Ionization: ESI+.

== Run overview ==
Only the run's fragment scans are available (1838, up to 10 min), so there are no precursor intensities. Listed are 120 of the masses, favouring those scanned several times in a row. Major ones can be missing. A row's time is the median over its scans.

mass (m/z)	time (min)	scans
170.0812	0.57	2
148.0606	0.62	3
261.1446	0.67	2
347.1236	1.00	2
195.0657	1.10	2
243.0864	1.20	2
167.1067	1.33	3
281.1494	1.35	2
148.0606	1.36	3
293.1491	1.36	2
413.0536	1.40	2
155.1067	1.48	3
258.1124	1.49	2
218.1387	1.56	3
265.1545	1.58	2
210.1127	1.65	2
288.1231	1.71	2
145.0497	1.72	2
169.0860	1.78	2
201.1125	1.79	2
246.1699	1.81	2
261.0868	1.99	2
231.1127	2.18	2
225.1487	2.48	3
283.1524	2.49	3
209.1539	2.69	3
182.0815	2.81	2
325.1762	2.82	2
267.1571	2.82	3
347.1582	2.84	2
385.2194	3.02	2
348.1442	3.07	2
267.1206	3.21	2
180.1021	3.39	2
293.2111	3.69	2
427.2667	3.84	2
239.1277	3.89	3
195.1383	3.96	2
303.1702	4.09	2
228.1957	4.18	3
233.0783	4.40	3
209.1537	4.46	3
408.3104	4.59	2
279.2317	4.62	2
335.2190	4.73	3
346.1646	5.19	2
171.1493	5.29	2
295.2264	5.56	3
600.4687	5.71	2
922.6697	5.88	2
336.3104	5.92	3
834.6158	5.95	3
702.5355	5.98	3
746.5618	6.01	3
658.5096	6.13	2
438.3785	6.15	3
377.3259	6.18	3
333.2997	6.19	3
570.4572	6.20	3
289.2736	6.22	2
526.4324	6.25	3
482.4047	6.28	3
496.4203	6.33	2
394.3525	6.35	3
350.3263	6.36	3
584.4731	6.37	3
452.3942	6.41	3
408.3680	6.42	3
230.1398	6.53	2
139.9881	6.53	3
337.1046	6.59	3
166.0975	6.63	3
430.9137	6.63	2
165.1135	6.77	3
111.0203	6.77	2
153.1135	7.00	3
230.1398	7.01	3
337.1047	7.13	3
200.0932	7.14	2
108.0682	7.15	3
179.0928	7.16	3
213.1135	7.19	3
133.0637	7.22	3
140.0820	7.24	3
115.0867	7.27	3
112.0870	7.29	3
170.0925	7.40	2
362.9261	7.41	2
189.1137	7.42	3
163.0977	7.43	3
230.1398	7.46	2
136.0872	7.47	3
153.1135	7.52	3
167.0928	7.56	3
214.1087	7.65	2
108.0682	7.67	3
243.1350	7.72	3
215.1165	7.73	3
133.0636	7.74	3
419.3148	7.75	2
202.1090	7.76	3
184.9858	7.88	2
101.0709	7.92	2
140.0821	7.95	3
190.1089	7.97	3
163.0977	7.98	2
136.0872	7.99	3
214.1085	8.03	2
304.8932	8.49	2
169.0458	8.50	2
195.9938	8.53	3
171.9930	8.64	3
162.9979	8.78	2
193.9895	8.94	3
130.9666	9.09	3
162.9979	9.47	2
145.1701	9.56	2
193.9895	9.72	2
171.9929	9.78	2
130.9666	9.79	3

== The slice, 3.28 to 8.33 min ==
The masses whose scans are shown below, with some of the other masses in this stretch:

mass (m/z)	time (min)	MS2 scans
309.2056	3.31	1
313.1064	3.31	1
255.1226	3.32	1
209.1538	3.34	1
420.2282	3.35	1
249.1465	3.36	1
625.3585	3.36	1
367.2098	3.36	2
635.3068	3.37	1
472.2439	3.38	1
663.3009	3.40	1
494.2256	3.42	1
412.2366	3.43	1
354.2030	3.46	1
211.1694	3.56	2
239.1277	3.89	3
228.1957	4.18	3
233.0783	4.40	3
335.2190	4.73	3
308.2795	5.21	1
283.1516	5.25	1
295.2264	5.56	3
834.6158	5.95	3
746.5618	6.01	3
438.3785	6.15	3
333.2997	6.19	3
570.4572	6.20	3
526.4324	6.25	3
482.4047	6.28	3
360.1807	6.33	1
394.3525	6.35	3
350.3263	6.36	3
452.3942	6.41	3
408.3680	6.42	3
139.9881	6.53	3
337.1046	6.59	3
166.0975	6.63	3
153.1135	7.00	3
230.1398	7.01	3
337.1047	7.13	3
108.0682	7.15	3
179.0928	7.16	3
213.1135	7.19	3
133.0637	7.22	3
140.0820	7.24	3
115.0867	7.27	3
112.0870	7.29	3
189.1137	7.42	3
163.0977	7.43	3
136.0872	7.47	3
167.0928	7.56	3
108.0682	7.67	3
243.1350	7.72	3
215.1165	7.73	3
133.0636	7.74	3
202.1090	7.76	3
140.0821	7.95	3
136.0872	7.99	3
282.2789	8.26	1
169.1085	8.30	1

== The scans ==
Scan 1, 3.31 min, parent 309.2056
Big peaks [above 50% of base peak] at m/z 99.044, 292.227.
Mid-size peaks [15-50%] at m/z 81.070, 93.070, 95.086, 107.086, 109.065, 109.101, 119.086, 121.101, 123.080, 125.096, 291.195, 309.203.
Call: Composition C18H29O4+; not identified further. Estimated probability 1.00.
Fragment ions: 81.070: C6H9+; 93.070: C7H9+; 95.086: C7H11+; 99.044: C5H7O2+; 107.086: C8H11+; 109.065: C7H9O+; 109.101: C8H13+; 119.086: C9H11+; 121.101: C9H13+; 123.080: C8H11O+; 125.096: C8H13O+; 291.195: C18H27O3+ (loss of H2O); 309.203: precursor

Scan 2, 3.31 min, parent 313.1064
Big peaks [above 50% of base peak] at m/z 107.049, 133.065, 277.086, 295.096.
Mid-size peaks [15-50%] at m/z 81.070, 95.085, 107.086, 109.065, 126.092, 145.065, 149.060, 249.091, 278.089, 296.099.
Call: Likely formula C18H16O5 ([M+H]+, ion C18H17O5+). Estimated probability 0.87.
Fragment ions: 81.070: C6H9+; 95.085: C7H11+; 107.049: C7H7O+; 107.086: C8H11+; 109.065: C7H9O+; 133.065: C9H9O+; 145.065: C10H9O+; 149.060: C9H9O2+; 249.091: C17H13O2+ (loss of CH2O2 + H2O); 277.086: C18H13O3+ (loss of 2 H2O); 295.096: C18H15O4+ (loss of H2O)

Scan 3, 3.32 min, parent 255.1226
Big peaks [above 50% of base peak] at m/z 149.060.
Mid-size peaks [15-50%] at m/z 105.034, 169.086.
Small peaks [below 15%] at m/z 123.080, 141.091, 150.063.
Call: Tentatively 2-[2-(2-hydroxyethoxy)ethoxy]ethyl benzoate, O=C(OCCOCCOCCO)c1ccccc1 (C13H18O5, [M+H]+). Estimated probability 0.61. Likely class: Benzene and substituted derivatives.
Chance of each structure for C13H18O5 [M+H]+: 2-[2-(2-hydroxyethoxy)ethoxy]ethyl benzoate, O=C(OCCOCCOCCO)c1ccccc1: 0.61; other: 0.39
Fragment ions: 105.034: C7H5O+; 123.080: C8H11O+; 141.091: C8H13O2+; 149.060: C9H9O2+; 169.086: C9H13O3+ (loss of C4H6O2)

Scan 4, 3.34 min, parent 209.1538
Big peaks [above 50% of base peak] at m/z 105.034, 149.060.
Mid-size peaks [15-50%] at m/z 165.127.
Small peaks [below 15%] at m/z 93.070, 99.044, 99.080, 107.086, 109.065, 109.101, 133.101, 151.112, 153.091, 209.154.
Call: Likely formula C13H20O2 ([M+H]+, ion C13H21O2+). Estimated probability 0.89.
Fragment ions: 93.070: C7H9+; 99.044: C5H7O2+; 99.080: C6H11O+; 105.034: C7H5O+; 107.086: C8H11+; 109.065: C7H9O+; 109.101: C8H13+; 133.101: C10H13+ (loss of C3H8O2); 151.112: C10H15O+ (loss of C3H6O); 153.091: C9H13O2+ (loss of C4H8); 165.127: C11H17O+ (loss of C2H4O); 209.154: precursor

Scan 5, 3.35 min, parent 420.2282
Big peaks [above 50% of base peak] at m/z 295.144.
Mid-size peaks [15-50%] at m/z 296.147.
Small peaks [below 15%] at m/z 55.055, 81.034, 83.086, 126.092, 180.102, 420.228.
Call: Best ion formula, uncertain: C25H30N3O3+. Estimated probability 0.71.
Fragment ions: 55.055: C4H7+; 81.034: C5H5O+; 83.086: C6H11+; 126.092: C7H12NO+; 180.102: C10H14NO2+; 295.144: C18H19N2O2+; 420.228: precursor

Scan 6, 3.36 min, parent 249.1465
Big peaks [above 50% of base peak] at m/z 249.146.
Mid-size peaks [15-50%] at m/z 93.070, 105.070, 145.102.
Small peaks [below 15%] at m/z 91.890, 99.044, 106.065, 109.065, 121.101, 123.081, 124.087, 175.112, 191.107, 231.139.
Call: Likely formula C13H22O3 ([M+Na]+, ion C13H22NaO3+). This ion alone may not settle the call. Estimated probability 0.90.
Fragment ions: 93.070: C7H9+; 99.044: C5H7O2+; 105.070: C8H9+; 109.065: C7H9O+; 121.101: C9H13+; 123.081: C8H11O+; 145.102: C11H13+; 175.112: C12H15O+; 249.146: precursor

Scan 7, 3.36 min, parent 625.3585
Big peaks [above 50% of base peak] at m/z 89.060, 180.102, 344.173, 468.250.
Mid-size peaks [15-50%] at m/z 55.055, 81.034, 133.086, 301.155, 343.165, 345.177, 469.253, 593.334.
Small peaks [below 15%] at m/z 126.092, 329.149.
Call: Best ion formula, uncertain: C34H49N4O7+. This scan alone may not settle the call. Estimated probability 0.79.
Fragment ions: 55.055: C4H7+; 81.034: C5H5O+; 126.092: C7H12NO+; 180.102: C10H14NO2+; 301.155: C17H21N2O3+; 329.149: C18H21N2O4+; 343.165: C19H23N2O4+; 344.173: C19H24N2O4+•; 468.250: C26H34N3O5+; 593.334: C33H45N4O6+ (loss of CH4O)

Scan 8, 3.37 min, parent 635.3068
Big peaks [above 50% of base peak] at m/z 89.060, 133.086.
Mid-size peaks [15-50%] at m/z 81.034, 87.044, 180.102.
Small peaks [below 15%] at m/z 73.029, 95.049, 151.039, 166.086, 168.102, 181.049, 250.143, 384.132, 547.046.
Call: Likely formula C34H42N4O8 ([M+H]+, ion C34H43N4O8+). This scan alone may not settle the call. Estimated probability 0.89.
Fragment ions: 73.029: C3H5O2+; 81.034: C5H5O+; 87.044: C4H7O2+; 95.049: C6H7O+; 151.039: C8H7O3+; 166.086: C9H12NO2+; 168.102: C9H14NO2+; 180.102: C10H14NO2+; 181.049: C9H9O4+; 250.143: C14H20NO3+; 384.132: C20H20N2O6+•

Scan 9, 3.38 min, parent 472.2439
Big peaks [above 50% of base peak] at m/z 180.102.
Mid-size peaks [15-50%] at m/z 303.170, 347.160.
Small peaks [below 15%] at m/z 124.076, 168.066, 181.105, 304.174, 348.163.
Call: Best ion formula, uncertain: C25H34N3O6+. This scan alone may not settle the call. Estimated probability 0.76.
Fragment ions: 124.076: C7H10NO+; 168.066: C8H10NO3+; 180.102: C10H14NO2+; 303.170: C17H23N2O3+; 347.160: C18H23N2O5+

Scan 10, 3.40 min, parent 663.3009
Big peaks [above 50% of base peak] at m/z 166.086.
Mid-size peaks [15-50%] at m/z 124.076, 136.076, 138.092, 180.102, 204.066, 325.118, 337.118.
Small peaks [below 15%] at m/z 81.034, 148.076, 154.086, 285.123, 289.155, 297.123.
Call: Likely formula C35H42N4O9 ([M+H]+, ion C35H43N4O9+). Estimated probability 0.74.
Chance of each structure for C35H42N4O9 [M+H]+: COC(=O)C1C(=O)c2c([nH]c(Cc3[nH]c(C=O)c(C)c3CCO)c2C)C1c1[nH]c(CC2NC(=O)C(CCO)=C2C)c(C)c1CCC(=O)O (in silico): 0.13; CC(=O)CCc1c(C2c3[nH]c(Cc4[nH]c(C=O)c(C)c4CCO)c(C)c3C(=O)C2C(=O)O)[nH]c(CC2NC(=O)C(C(O)CO)=C2C)c1C: 0.03; other: 0.84
Fragment ions: 81.034: C5H5O+; 124.076: C7H10NO+; 136.076: C8H10NO+; 138.092: C8H12NO+; 148.076: C9H10NO+; 154.086: C8H12NO2+; 166.086: C9H12NO2+; 180.102: C10H14NO2+; 204.066: C11H10NO3+; 285.123: C16H17N2O3+; 289.155: C16H21N2O3+; 297.123: C17H17N2O3+; 325.118: C18H17N2O4+; 337.118: C19H17N2O4+

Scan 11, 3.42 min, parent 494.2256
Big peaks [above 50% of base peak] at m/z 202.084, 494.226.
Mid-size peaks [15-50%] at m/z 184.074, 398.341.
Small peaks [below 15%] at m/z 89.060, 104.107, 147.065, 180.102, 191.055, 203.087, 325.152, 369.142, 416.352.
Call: Low-mass fragments fit 104.107 C5H14NO+, 89.060 C4H9O2+. Formula: undetermined. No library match.

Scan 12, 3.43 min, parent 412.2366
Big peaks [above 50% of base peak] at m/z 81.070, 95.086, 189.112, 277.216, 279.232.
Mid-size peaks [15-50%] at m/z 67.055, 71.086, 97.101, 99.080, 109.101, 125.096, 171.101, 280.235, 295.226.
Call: Likely formula C18H34O7S ([M+NH4]+, ion C18H38NO7S+). Estimated probability 0.84.
Fragment ions: 67.055: C5H7+; 71.086: C5H11+; 81.070: C6H9+; 95.086: C7H11+; 97.101: C7H13+; 99.080: C6H11O+; 109.101: C8H13+; 125.096: C8H13O+; 171.101: C9H15O3+; 189.112: C9H17O4+

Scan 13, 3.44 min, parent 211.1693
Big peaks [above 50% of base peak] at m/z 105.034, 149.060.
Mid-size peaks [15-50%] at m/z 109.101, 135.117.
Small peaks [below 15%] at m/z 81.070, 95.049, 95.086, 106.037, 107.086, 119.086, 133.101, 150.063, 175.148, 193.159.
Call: Likely formula C13H22O2 ([M+H]+, ion C13H23O2+). Much of the strong signal is not assigned to this ion.

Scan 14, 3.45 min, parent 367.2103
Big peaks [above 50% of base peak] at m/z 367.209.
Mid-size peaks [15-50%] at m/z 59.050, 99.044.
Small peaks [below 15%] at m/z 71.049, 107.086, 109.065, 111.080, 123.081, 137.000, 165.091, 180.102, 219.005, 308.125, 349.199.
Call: Losses from the precursor: H2O to 349.199. Low-mass fragments fit 123.081 C8H11O+, 111.080 C7H11O+, 109.065 C7H9O+, 107.086 C8H11+, 99.044 C5H7O2+, 71.049 C4H7O+, 59.050 C3H7O+. Formula: undetermined. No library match.

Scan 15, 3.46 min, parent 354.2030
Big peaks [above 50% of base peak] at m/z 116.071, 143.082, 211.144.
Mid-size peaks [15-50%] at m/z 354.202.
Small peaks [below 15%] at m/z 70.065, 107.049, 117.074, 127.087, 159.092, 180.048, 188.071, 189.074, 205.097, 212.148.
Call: Low-mass fragments fit 159.092 C10H11N2+, 143.082 C6H11N2O2+, 127.087 C6H11N2O+, 116.071 C5H10NO2+, 107.049 C7H7O+, 70.065 C4H8N+. Candidate ion formulas, none certain: C17H28N3O5+ 0.13. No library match.

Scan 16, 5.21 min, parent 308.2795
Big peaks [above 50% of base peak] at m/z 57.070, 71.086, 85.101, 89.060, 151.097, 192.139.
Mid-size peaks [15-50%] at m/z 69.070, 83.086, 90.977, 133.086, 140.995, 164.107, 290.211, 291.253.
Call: Likely formula C16H34O4 ([M+NH4]+, ion C16H38NO4+). Estimated probability 0.99. Likely class: Organooxygen compounds.
Fragment ions: 57.070: C4H9+; 69.070: C5H9+; 71.086: C5H11+; 83.086: C6H11+; 85.101: C6H13+; 151.097: C6H15O4+; 291.253: C16H35O4+ (loss of NH3)

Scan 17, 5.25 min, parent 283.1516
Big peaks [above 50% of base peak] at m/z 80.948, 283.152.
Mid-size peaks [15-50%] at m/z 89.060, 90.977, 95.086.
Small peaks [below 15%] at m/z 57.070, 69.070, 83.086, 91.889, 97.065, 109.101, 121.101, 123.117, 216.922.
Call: Low-mass fragments fit 123.117 C9H15+, 121.101 C9H13+, 109.101 C8H13+, 97.065 C6H9O+, 95.086 C7H11+, 89.060 C4H9O2+, 83.086 C6H11+, 69.070 C5H9+, 57.070 C4H9+. Formula: undetermined. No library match.

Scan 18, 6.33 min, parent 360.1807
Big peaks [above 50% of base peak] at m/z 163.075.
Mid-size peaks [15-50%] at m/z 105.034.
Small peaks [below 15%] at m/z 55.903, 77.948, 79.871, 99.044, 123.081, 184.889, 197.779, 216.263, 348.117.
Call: Best ion formula, uncertain: C20H26NO5+. Estimated probability 0.89.
Fragment ions: 99.044: C5H7O2+; 105.034: C7H5O+; 123.081: C8H11O+; 163.075: C10H11O2+

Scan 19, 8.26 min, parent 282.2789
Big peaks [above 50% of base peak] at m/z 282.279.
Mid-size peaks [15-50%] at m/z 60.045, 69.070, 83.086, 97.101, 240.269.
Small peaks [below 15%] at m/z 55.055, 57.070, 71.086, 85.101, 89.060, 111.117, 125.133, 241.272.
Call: Composition C18H36NO+; not identified further. Estimated probability 1.00.
Chance of each structure: N-[(E)-hexadec-2-enyl]acetamide, CCCCCCCCCCCCCC=CCNC(C)=O as [M+H]+: 0.44; N-[(2S,3R)-3-hydroxyhexadecan-2-yl]acetamide, CCCCCCCCCCCCCC(O)C(C)NC(C)=O as [M+H-H2O]+: 0.08; other: 0.48
Fragment ions: 55.055: C4H7+; 57.070: C4H9+; 60.045: C2H6NO+; 69.070: C5H9+; 71.086: C5H11+; 83.086: C6H11+; 85.101: C6H13+; 97.101: C7H13+; 111.117: C8H15+; 125.133: C9H17+; 240.269: C16H34N+ (loss of C2H2O); 282.279: precursor

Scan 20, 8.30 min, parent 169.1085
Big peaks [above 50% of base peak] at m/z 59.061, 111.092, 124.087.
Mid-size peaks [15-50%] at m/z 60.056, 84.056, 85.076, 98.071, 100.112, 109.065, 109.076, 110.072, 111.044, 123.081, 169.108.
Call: Best ion formula, uncertain: C7H13N4O+. Estimated probability 0.80.
Fragment ions: 59.061: C2H7N2+; 84.056: C3H6N3+ (loss of C4H7NO); 85.076: C4H9N2+ (loss of C3H4N2O); 98.071: C4H8N3+ (loss of C3H5NO); 109.076: C6H9N2+ (loss of CH4N2O); 110.072: C5H8N3+ (loss of C2H5NO); 111.092: C6H11N2+ (loss of CH2N2O); 124.087: C6H10N3+ (loss of CH3NO); 169.108: precursor

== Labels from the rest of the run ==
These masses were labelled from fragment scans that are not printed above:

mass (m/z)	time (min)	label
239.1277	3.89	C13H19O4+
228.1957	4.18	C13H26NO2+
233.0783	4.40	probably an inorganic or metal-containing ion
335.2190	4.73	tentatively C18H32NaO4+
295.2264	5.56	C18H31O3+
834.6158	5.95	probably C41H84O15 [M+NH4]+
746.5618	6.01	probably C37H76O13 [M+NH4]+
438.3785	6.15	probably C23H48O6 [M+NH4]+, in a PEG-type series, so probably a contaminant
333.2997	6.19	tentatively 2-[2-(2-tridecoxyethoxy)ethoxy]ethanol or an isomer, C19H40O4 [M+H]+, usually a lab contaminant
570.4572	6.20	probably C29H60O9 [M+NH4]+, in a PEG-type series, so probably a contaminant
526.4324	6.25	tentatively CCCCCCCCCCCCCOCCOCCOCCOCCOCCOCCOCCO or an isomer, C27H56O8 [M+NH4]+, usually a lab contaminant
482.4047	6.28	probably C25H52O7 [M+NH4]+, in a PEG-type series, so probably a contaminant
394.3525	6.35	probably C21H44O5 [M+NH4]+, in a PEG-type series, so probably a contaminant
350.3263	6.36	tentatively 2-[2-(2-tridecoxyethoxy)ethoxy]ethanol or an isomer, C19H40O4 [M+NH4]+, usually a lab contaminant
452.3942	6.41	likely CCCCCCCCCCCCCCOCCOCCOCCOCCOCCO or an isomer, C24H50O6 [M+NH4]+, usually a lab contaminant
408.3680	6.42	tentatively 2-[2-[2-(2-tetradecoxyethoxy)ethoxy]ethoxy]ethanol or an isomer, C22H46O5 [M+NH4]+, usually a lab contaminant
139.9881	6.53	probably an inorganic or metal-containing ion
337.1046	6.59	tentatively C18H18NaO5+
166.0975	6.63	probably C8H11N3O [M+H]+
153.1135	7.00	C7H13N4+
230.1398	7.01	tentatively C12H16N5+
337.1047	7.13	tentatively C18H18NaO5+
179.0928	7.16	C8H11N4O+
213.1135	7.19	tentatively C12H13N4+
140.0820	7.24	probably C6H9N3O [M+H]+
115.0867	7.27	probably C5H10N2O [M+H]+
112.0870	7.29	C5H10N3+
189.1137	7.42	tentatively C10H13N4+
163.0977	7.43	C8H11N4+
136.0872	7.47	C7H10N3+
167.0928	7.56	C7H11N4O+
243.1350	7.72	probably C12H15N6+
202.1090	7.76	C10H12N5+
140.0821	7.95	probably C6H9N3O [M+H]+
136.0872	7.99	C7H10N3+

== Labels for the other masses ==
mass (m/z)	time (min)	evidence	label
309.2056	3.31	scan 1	C18H29O4+
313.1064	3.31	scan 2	probably C18H16O5 [M+H]+
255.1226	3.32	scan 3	tentatively 2-[2-(2-hydroxyethoxy)ethoxy]ethyl benzoate, C13H18O5 [M+H]+, usually a lab contaminant
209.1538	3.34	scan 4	probably C13H20O2 [M+H]+
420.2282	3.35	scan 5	tentatively C25H30N3O3+
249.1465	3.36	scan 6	probably C13H22O3 [M+Na]+
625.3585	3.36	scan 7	tentatively C34H49N4O7+
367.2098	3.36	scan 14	unknown
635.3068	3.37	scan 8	probably C34H42N4O8 [M+H]+
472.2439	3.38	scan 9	tentatively C25H34N3O6+
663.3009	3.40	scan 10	probably C35H42N4O9 [M+H]+
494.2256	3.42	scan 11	unknown
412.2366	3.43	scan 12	probably C18H34O7S [M+NH4]+
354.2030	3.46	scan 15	unknown
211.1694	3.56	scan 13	probably C13H22O2 [M+H]+ (the spectrum may be mixed)
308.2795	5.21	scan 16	probably C16H34O4 [M+NH4]+
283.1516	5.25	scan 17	unknown
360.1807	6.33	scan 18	tentatively C20H26NO5+
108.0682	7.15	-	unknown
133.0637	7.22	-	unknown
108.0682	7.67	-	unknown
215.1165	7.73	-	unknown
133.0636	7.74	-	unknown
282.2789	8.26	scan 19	C18H36NO+
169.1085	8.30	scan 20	tentatively C7H13N4O+